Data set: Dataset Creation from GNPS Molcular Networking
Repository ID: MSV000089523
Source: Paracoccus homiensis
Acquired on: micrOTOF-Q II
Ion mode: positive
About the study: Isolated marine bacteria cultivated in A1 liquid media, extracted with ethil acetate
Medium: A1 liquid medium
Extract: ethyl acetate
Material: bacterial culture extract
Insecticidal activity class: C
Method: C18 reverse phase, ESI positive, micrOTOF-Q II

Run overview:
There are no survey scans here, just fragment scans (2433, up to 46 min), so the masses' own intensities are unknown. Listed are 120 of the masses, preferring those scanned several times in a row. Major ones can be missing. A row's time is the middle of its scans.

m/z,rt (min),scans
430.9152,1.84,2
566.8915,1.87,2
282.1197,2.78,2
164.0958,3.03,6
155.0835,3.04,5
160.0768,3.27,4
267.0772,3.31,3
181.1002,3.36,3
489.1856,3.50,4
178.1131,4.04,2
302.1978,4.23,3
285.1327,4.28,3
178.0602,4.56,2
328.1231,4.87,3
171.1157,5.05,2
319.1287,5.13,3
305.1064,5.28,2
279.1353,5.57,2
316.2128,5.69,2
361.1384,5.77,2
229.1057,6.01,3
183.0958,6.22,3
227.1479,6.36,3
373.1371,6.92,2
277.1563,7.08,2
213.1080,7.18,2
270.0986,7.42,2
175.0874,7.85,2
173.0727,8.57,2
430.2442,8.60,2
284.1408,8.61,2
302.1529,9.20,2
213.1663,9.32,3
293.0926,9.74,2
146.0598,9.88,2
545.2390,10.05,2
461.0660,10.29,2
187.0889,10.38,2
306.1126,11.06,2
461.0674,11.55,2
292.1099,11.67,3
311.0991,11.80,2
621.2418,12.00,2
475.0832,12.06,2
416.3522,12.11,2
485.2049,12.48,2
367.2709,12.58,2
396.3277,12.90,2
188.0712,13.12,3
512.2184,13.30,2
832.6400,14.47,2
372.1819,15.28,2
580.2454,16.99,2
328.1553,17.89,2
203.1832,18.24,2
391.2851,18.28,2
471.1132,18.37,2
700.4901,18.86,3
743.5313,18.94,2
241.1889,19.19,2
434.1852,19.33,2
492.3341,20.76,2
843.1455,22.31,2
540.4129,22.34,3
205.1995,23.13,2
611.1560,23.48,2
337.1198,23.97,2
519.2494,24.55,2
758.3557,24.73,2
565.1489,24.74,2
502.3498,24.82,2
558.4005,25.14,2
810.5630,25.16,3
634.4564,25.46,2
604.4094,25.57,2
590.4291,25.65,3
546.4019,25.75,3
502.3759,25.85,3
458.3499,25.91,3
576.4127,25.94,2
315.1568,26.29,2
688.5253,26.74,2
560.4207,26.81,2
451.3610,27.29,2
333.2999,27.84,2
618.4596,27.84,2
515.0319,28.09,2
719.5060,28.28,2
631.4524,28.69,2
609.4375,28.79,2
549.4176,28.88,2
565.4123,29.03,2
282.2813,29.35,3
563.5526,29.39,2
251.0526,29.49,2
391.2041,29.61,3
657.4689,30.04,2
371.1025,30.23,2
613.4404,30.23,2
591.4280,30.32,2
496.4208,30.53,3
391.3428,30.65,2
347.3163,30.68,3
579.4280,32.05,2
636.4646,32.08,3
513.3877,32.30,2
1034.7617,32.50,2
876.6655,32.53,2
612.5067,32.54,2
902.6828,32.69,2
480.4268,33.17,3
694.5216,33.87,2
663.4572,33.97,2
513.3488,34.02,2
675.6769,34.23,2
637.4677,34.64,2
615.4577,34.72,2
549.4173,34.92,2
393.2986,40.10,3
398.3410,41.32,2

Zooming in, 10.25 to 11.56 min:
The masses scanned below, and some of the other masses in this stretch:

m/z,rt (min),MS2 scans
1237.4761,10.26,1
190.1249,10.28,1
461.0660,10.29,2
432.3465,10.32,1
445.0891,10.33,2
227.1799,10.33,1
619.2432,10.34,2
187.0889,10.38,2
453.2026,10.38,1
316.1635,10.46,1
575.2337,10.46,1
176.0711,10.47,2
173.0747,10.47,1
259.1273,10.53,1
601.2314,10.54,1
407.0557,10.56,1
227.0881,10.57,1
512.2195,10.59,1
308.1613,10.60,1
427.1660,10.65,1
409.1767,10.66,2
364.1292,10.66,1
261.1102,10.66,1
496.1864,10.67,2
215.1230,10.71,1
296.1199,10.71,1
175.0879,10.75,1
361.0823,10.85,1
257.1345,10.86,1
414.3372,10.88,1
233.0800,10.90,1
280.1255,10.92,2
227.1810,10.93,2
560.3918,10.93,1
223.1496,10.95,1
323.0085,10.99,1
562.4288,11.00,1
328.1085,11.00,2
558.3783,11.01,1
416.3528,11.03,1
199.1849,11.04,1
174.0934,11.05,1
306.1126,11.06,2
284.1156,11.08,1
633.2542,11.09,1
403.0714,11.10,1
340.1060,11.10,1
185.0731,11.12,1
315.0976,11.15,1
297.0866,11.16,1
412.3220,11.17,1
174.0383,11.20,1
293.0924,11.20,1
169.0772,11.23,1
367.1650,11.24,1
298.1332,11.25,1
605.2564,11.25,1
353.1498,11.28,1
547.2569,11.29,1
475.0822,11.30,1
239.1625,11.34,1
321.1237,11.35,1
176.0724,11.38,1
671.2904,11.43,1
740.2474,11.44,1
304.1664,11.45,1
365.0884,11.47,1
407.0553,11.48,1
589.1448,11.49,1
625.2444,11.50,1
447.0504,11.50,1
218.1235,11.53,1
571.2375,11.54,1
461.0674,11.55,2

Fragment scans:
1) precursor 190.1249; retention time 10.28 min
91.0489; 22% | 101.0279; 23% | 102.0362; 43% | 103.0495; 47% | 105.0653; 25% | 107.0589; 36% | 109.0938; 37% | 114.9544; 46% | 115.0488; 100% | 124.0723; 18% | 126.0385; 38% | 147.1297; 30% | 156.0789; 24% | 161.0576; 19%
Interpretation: Formula: undetermined. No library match.

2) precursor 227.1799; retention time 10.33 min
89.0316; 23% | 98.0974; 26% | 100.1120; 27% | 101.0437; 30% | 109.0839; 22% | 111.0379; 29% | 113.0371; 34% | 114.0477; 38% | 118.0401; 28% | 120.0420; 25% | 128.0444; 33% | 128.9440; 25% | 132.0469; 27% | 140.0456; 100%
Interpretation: Formula: undetermined. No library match.

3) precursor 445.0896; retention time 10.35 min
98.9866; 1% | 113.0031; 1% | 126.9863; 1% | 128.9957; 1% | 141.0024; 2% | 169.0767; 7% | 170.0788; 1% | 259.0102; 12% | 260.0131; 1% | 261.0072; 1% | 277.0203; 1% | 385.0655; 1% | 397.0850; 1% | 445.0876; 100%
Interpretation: Losses from the precursor: CH4S to 397.0850, C2H4O2 to 385.0655. Formula: undetermined. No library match.

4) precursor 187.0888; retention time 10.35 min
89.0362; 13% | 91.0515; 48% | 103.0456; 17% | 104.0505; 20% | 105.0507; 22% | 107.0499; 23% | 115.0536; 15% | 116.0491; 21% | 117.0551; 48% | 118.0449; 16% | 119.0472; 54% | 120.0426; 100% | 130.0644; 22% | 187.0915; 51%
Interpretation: Formula: undetermined. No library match.

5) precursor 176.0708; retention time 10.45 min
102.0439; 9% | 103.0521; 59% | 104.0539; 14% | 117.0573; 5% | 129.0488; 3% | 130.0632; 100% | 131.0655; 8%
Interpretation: Tentative composition C10H10NO2+. Another ion of the same compound would help confirm this.

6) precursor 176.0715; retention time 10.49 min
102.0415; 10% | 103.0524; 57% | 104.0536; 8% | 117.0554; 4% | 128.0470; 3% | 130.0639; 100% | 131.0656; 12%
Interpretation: Tentative composition C10H10NO2+. Another ion of the same compound would help confirm this.
Fragment ions: 130.0639 C9H8N+ loss of CH2O2

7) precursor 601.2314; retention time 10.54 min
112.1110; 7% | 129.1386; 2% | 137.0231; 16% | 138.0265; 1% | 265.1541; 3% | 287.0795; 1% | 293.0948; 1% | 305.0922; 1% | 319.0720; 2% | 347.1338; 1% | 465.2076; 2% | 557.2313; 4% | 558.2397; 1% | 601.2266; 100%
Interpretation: By mass alone: 129.1386 C7H17N2+, 112.1110 C7H14N+. Formula: undetermined. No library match.

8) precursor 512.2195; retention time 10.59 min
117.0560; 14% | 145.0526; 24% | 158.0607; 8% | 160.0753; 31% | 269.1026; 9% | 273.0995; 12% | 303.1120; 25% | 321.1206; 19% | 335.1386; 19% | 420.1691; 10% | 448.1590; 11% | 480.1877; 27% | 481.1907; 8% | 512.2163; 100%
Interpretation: Tentative composition C30H30N3O5+.
Fragment ions: 512.2163 C30H30N3O5+ (precursor); 480.1877 C29H26N3O4+ loss of CH4O; 420.1691 C27H22N3O2+ loss of C3H8O3; 335.1386 C20H19N2O3+; 321.1206 C19H17N2O3+; 303.1120 C19H15N2O2+; 273.0995 C18H13N2O+; 269.1026 C16H15NO3+•; 160.0753 C10H10NO+; 145.0526 C9H7NO+•; 117.0560 C8H7N+•

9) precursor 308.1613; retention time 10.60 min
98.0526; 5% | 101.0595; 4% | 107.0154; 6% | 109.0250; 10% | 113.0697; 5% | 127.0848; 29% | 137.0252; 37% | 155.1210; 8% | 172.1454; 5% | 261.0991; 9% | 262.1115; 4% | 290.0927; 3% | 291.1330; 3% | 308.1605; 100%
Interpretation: Tentative composition C15H22N3O4+.

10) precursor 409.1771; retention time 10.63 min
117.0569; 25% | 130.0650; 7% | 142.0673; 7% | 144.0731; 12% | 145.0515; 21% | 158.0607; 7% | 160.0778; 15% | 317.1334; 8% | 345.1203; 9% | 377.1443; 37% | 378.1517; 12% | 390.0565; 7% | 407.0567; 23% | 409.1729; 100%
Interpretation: By mass alone: 130.0650 C9H8N+. Formula: undetermined. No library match.

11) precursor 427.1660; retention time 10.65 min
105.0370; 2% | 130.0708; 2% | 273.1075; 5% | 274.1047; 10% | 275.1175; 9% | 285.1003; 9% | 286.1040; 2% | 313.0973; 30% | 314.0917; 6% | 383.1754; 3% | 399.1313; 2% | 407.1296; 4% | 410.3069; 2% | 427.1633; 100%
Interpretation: Formula candidates: C18H27N4O6S+ 0.09. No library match.

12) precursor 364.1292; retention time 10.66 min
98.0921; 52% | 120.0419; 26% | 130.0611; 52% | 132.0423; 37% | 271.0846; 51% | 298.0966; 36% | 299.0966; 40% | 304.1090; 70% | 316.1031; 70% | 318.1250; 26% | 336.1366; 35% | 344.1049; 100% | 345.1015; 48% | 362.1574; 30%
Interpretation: Formula: undetermined. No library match.

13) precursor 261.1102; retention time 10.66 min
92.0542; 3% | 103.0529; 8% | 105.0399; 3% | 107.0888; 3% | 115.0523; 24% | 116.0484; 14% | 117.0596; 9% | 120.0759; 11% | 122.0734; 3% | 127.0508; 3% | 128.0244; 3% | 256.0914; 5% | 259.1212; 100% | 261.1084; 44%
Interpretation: Losses from the precursor: C6H10O4 to 115.0523. By mass alone: 116.0484 C8H6N+. Formula: undetermined. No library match.

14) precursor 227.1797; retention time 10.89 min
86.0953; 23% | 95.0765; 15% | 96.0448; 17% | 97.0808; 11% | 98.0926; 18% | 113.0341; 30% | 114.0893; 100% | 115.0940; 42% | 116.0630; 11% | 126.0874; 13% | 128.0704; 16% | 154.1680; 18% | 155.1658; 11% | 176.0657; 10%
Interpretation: Formula: undetermined. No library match.

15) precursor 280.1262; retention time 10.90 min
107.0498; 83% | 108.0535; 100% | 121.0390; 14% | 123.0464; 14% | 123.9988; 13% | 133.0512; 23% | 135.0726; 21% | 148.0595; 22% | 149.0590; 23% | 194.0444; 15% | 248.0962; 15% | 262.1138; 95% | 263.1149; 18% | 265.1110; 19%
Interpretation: Losses from the precursor: H2O to 262.1138. Formula: undetermined. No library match.

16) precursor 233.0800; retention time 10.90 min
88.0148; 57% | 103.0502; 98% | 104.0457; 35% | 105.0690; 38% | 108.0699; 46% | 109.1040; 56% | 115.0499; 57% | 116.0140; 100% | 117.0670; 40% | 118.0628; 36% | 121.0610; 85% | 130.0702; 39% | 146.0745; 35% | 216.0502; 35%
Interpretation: By mass alone: 105.0690 C8H9+. Formula: undetermined. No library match.

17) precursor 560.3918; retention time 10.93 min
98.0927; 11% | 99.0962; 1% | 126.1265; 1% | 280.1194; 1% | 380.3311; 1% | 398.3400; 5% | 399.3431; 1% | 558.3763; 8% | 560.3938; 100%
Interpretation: Tentative composition C33H54NO6+.

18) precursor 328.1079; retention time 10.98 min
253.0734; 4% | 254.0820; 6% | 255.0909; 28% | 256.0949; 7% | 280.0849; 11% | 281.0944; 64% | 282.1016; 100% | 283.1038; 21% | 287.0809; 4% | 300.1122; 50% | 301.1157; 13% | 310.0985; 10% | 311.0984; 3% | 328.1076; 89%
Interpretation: C20H14N3O2+; most likely C20H13N3O2 as [M+H]+. No structure assigned.
Fragment ions: 328.1076 C20H14N3O2+ (precursor); 300.1122 C19H14N3O+ loss of CO; 282.1016 C19H12N3+ loss of CH2O2; 281.0944 C19H11N3+•; 280.0849 C19H10N3+ loss of CH4O2; 255.0909 C18H11N2+ loss of C2H3NO2
Chance of each structure for C20H13N3O2 [M+H]+: 0.45 1-(1H-indol-3-yl)-9H-pyrido[3,4-b]indole-3-carboxylic acid, O=C(O)c1cc2c([nH]c3ccccc32)c(-c2c[nH]c3ccccc23)n1; 0.07 Bisindolylmaleimide, O=C1N=C(O)C(c2c[nH]c3ccccc23)=C1c1c[nH]c2ccccc12; 0.05 5,8-diphenylpyrido[3,4-d]pyridazine-7-carboxylic acid, O=C(O)c1nc(-c2ccccc2)c2cnncc2c1-c1ccccc1; 0.03 O=C1NC(O)c2c1c1c3ccccc3[nH]c1c1[nH]c3ccccc3c21; 0.40 something else

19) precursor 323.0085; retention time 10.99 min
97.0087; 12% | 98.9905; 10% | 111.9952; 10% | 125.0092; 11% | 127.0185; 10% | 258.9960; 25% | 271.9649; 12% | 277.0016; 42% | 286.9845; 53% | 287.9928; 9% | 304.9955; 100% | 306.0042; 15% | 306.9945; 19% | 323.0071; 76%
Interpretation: Losses from the precursor: H2O to 304.9955, 2 H2O to 286.9845, CH2O2 to 277.0016. Formula candidates: C7H13N2NaO7PS+ 0.56. If right, neutral C7H13N2O7PS, [M+Na]+. Under C7H13N2NaO7PS+: fragments: 304.9955 C7H11N2NaO6PS+, 277.0016 C6H11N2NaO5PS+, 258.9960 C7H9NaO7P+, 127.0185 C4H8NaOS+, 98.9905 C4H3OS+, 97.0087 C3H6NaS+. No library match.

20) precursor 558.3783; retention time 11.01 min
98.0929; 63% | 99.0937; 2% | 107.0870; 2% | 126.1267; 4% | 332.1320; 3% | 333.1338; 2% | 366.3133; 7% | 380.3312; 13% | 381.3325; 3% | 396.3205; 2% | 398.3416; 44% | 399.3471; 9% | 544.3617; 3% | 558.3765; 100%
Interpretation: C33H52NO6+; most likely C33H51NO6 as [M+H]+. No structure assigned.

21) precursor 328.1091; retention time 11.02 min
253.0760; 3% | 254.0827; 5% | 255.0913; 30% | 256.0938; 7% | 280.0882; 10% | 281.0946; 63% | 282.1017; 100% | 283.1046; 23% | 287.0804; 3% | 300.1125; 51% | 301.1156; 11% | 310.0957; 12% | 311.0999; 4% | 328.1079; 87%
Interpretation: C20H14N3O2+; most likely C20H13N3O2 as [M+H]+. No structure assigned.
Fragment ions: 328.1079 C20H14N3O2+ (precursor); 310.0957 C20H12N3O+ loss of H2O; 300.1125 C19H14N3O+ loss of CO; 282.1017 C19H12N3+ loss of CH2O2; 281.0946 C19H11N3+•; 255.0913 C18H11N2+ loss of C2H3NO2
Chance of each structure for C20H13N3O2 [M+H]+: 0.45 1-(1H-indol-3-yl)-9H-pyrido[3,4-b]indole-3-carboxylic acid, O=C(O)c1cc2c([nH]c3ccccc32)c(-c2c[nH]c3ccccc23)n1; 0.07 Bisindolylmaleimide, O=C1N=C(O)C(c2c[nH]c3ccccc23)=C1c1c[nH]c2ccccc12; 0.05 5,8-diphenylpyrido[3,4-d]pyridazine-7-carboxylic acid, O=C(O)c1nc(-c2ccccc2)c2cnncc2c1-c1ccccc1; 0.03 O=C1NC(O)c2c1c1c3ccccc3[nH]c1c1[nH]c3ccccc3c21; 0.40 something else

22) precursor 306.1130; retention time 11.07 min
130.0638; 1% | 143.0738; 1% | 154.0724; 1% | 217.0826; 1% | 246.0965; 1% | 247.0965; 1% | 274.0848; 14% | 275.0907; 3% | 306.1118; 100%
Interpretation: Tentative composition C19H16NO3+.
Fragment ions: 306.1118 C19H16NO3+ (precursor); 274.0848 C18H12NO2+ loss of CH4O; 130.0638 C9H8N+

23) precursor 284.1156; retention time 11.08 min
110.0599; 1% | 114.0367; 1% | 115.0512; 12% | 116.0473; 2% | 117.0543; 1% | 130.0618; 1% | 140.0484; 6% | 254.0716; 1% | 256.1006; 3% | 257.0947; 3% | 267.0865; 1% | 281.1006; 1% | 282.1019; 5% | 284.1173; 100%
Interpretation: By mass alone: 117.0543 C5H9O3+, 110.0599 C6H8NO+. Formula: undetermined. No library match.

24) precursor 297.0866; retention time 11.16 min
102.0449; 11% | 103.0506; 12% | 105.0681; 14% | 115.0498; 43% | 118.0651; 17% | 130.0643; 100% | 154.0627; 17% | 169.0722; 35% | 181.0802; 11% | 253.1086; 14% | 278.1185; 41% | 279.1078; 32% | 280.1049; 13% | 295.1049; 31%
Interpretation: By mass alone: 130.0643 C9H8N+, 118.0651 C8H8N+. Formula: undetermined. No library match.

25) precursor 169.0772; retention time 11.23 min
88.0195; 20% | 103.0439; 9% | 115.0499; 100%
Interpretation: Tentative composition C11H9N2+. This scan alone may not settle the call. Some main peaks are unassigned, so the spectrum may be mixed.

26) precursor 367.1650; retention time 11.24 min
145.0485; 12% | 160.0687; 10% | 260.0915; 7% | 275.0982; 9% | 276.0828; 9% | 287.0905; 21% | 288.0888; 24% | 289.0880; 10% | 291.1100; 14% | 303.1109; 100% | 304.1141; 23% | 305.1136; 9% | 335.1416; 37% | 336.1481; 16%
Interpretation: Tentative composition C21H23N2O4+.
Fragment ions: 303.1109 C19H15N2O2+; 291.1100 C18H15N2O2+ loss of C3H8O2; 288.0888 C18H12N2O2+•; 260.0915 C14H14NO4+; 145.0485 C6H9O4+

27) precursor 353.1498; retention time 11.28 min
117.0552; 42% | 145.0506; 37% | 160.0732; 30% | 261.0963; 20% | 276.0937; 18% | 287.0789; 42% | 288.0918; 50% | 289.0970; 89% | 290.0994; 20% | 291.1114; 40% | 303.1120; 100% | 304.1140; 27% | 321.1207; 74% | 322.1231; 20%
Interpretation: Tentative composition C20H21N2O4+.
Fragment ions: 321.1207 C19H17N2O3+ loss of CH4O; 303.1120 C19H15N2O2+; 291.1114 C18H15N2O2+ loss of C2H6O2; 289.0970 C18H13N2O2+; 287.0789 C18H11N2O2+; 145.0506 C9H7NO+•; 117.0552 C5H9O3+

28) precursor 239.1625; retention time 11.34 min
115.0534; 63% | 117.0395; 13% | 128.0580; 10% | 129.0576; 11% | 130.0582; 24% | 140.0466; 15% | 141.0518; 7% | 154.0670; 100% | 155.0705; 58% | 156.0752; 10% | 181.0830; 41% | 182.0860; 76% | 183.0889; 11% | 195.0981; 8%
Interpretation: By mass alone: 155.0705 C8H11O3+. Formula: undetermined. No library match.

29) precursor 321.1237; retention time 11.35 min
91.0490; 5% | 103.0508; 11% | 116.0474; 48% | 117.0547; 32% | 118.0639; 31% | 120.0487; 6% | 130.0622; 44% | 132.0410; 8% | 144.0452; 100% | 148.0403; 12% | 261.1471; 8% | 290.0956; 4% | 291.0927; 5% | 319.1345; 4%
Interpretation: By mass alone: 118.0639 C8H8N+, 117.0547 C5H9O3+. Formula: undetermined. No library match.

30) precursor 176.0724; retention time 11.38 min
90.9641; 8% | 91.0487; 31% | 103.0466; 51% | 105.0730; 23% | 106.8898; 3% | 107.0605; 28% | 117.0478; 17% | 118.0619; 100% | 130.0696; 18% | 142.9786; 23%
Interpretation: Tentative composition C10H10NO2+. This scan alone may not settle the call. Some main peaks are unassigned, so the spectrum may be mixed.

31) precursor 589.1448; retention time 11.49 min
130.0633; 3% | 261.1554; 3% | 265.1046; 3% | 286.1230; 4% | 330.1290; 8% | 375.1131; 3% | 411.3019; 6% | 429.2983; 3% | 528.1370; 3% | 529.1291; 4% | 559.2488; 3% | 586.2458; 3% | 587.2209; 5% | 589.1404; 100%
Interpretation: Formula: undetermined. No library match.

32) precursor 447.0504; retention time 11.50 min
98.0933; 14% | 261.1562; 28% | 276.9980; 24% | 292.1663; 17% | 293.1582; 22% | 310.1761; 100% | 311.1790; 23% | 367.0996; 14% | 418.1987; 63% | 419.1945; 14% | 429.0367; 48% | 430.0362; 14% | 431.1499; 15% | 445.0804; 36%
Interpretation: Losses from the precursor: H2O to 429.0367. Formula: undetermined. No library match.

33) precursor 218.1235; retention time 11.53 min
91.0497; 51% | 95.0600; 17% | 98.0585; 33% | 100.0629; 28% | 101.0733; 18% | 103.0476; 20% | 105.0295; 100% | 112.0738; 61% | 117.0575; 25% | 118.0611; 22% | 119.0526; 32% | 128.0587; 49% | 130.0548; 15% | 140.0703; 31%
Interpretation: Formula: undetermined. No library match.

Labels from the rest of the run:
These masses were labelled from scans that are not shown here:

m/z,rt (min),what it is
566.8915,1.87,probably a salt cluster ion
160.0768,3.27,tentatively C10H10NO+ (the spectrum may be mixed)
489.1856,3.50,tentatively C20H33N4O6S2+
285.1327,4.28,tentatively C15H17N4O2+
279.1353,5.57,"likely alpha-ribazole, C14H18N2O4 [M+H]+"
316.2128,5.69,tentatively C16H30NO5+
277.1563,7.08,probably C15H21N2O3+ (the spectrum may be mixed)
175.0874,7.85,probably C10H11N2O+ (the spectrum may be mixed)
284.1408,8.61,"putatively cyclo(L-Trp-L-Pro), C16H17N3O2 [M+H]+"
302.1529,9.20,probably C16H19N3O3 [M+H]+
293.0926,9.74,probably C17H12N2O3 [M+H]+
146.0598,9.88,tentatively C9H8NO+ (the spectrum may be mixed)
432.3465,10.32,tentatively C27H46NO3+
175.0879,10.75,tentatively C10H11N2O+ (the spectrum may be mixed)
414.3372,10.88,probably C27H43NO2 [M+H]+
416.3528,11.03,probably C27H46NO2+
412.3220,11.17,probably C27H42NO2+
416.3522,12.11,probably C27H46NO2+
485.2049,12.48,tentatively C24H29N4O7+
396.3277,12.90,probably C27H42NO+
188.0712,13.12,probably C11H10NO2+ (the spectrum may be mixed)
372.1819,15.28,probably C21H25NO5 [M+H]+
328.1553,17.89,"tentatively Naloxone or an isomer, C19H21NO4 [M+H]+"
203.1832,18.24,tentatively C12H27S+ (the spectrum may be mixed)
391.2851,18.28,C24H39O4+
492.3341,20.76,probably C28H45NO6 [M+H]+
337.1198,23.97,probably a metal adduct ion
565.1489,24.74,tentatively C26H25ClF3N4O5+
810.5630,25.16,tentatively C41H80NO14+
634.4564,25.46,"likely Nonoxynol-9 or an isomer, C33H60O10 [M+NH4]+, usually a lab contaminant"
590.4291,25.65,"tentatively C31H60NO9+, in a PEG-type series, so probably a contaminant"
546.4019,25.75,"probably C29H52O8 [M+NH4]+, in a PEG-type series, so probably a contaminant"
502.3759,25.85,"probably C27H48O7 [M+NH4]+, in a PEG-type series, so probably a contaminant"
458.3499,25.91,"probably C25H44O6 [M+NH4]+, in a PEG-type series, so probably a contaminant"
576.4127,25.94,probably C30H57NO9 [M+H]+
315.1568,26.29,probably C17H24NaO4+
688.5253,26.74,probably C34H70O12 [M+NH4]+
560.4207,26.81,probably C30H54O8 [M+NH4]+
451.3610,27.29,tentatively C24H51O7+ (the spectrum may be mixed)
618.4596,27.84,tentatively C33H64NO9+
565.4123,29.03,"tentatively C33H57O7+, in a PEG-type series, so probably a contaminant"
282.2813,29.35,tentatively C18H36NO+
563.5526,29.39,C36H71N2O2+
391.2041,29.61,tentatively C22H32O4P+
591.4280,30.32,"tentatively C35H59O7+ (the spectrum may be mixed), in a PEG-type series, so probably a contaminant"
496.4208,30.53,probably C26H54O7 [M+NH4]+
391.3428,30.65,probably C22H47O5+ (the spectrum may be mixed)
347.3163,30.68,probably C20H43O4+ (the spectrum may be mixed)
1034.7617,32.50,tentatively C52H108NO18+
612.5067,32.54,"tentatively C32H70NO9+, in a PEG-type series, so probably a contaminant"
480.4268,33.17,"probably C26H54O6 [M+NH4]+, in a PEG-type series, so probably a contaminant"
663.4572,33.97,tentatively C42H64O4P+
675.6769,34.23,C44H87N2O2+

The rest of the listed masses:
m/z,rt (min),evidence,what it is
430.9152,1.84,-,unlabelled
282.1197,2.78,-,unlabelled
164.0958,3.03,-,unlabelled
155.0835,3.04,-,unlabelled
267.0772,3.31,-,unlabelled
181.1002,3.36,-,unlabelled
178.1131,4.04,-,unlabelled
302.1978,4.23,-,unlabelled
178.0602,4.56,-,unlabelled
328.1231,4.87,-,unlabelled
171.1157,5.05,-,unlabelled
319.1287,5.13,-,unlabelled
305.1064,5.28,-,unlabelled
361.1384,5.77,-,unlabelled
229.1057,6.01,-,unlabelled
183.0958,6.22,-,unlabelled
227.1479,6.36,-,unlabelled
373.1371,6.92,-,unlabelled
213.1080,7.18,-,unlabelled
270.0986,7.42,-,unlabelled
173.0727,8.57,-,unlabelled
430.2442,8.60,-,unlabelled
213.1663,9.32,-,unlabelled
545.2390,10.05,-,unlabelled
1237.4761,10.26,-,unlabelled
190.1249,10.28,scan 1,unlabelled
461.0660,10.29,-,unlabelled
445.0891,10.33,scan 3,unlabelled
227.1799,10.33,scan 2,unlabelled
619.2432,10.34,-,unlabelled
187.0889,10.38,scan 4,unlabelled
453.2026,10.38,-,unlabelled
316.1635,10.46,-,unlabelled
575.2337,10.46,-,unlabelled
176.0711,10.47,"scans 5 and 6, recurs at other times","tentatively C10H10NO2+ (perhaps background, or a peak's tail)"
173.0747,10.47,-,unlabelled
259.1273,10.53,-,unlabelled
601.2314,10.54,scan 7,unlabelled
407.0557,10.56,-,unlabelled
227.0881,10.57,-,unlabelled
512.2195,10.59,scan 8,tentatively C30H30N3O5+
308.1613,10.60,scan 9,tentatively C15H22N3O4+
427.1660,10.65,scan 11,unlabelled
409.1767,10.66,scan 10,unlabelled
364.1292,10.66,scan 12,unlabelled
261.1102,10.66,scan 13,unlabelled
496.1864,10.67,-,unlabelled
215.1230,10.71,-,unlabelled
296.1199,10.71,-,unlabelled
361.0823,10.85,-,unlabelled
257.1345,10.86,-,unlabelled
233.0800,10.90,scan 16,unlabelled
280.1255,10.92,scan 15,unlabelled
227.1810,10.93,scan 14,unlabelled
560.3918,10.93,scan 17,tentatively C33H54NO6+
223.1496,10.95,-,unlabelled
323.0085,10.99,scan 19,unlabelled
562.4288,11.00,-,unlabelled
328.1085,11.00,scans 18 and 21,probably C20H13N3O2 [M+H]+
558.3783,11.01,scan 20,probably C33H51NO6 [M+H]+
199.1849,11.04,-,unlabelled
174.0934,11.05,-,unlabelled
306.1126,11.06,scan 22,tentatively C19H16NO3+
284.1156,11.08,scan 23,unlabelled
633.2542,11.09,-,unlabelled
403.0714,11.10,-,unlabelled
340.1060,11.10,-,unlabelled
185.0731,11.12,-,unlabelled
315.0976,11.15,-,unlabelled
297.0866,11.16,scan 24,unlabelled
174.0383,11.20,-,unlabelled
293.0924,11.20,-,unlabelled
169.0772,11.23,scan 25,tentatively C11H9N2+ (the spectrum may be mixed)
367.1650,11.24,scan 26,tentatively C21H23N2O4+
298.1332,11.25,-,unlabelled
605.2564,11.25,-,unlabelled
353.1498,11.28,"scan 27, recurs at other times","tentatively C20H21N2O4+ (perhaps background, or a peak's tail)"
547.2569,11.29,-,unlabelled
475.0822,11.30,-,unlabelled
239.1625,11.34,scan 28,unlabelled
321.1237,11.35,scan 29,unlabelled
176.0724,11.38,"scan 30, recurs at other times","tentatively C10H10NO2+ (the spectrum may be mixed) (perhaps background, or a peak's tail)"
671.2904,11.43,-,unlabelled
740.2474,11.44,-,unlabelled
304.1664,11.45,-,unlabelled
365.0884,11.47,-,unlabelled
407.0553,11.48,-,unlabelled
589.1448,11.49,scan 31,unlabelled
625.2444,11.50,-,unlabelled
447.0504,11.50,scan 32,unlabelled
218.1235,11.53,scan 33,unlabelled
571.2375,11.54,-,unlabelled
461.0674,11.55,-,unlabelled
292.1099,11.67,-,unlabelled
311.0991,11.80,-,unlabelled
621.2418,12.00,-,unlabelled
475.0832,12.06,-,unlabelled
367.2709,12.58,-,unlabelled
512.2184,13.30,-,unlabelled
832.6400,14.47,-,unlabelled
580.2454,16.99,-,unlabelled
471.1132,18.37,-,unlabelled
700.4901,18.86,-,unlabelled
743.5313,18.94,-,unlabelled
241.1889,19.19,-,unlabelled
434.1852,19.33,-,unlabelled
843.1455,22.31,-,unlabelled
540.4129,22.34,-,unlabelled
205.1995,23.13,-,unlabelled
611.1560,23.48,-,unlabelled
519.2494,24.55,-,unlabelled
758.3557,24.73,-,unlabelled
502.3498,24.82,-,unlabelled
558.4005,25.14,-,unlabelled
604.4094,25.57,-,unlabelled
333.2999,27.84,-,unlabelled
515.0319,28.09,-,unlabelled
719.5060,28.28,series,"likely a PEG-type polymer or detergent, one of a series with steps of C2H4O"
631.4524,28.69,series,"likely a PEG-type polymer or detergent, one of a series with steps of C2H4O"
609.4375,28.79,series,"likely a PEG-type polymer or detergent, one of a series with steps of C2H4O"
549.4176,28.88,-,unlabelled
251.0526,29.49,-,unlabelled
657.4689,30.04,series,"likely a PEG-type polymer or detergent, one of a series with steps of C2H4O"
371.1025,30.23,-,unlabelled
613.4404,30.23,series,"likely a PEG-type polymer or detergent, one of a series with steps of C2H4O"
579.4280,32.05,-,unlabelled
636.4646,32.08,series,"likely a PEG-type polymer or detergent, one of a series with steps of C2H4O"
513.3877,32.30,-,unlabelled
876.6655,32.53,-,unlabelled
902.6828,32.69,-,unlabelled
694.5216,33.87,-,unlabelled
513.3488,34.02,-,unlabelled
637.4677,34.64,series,"likely a PEG-type polymer or detergent, one of a series with steps of C2H4O"
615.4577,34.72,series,"likely a PEG-type polymer or detergent, one of a series with steps of C2H4O"
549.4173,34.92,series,"likely a PEG-type polymer or detergent, one of a series with steps of C2H4O"
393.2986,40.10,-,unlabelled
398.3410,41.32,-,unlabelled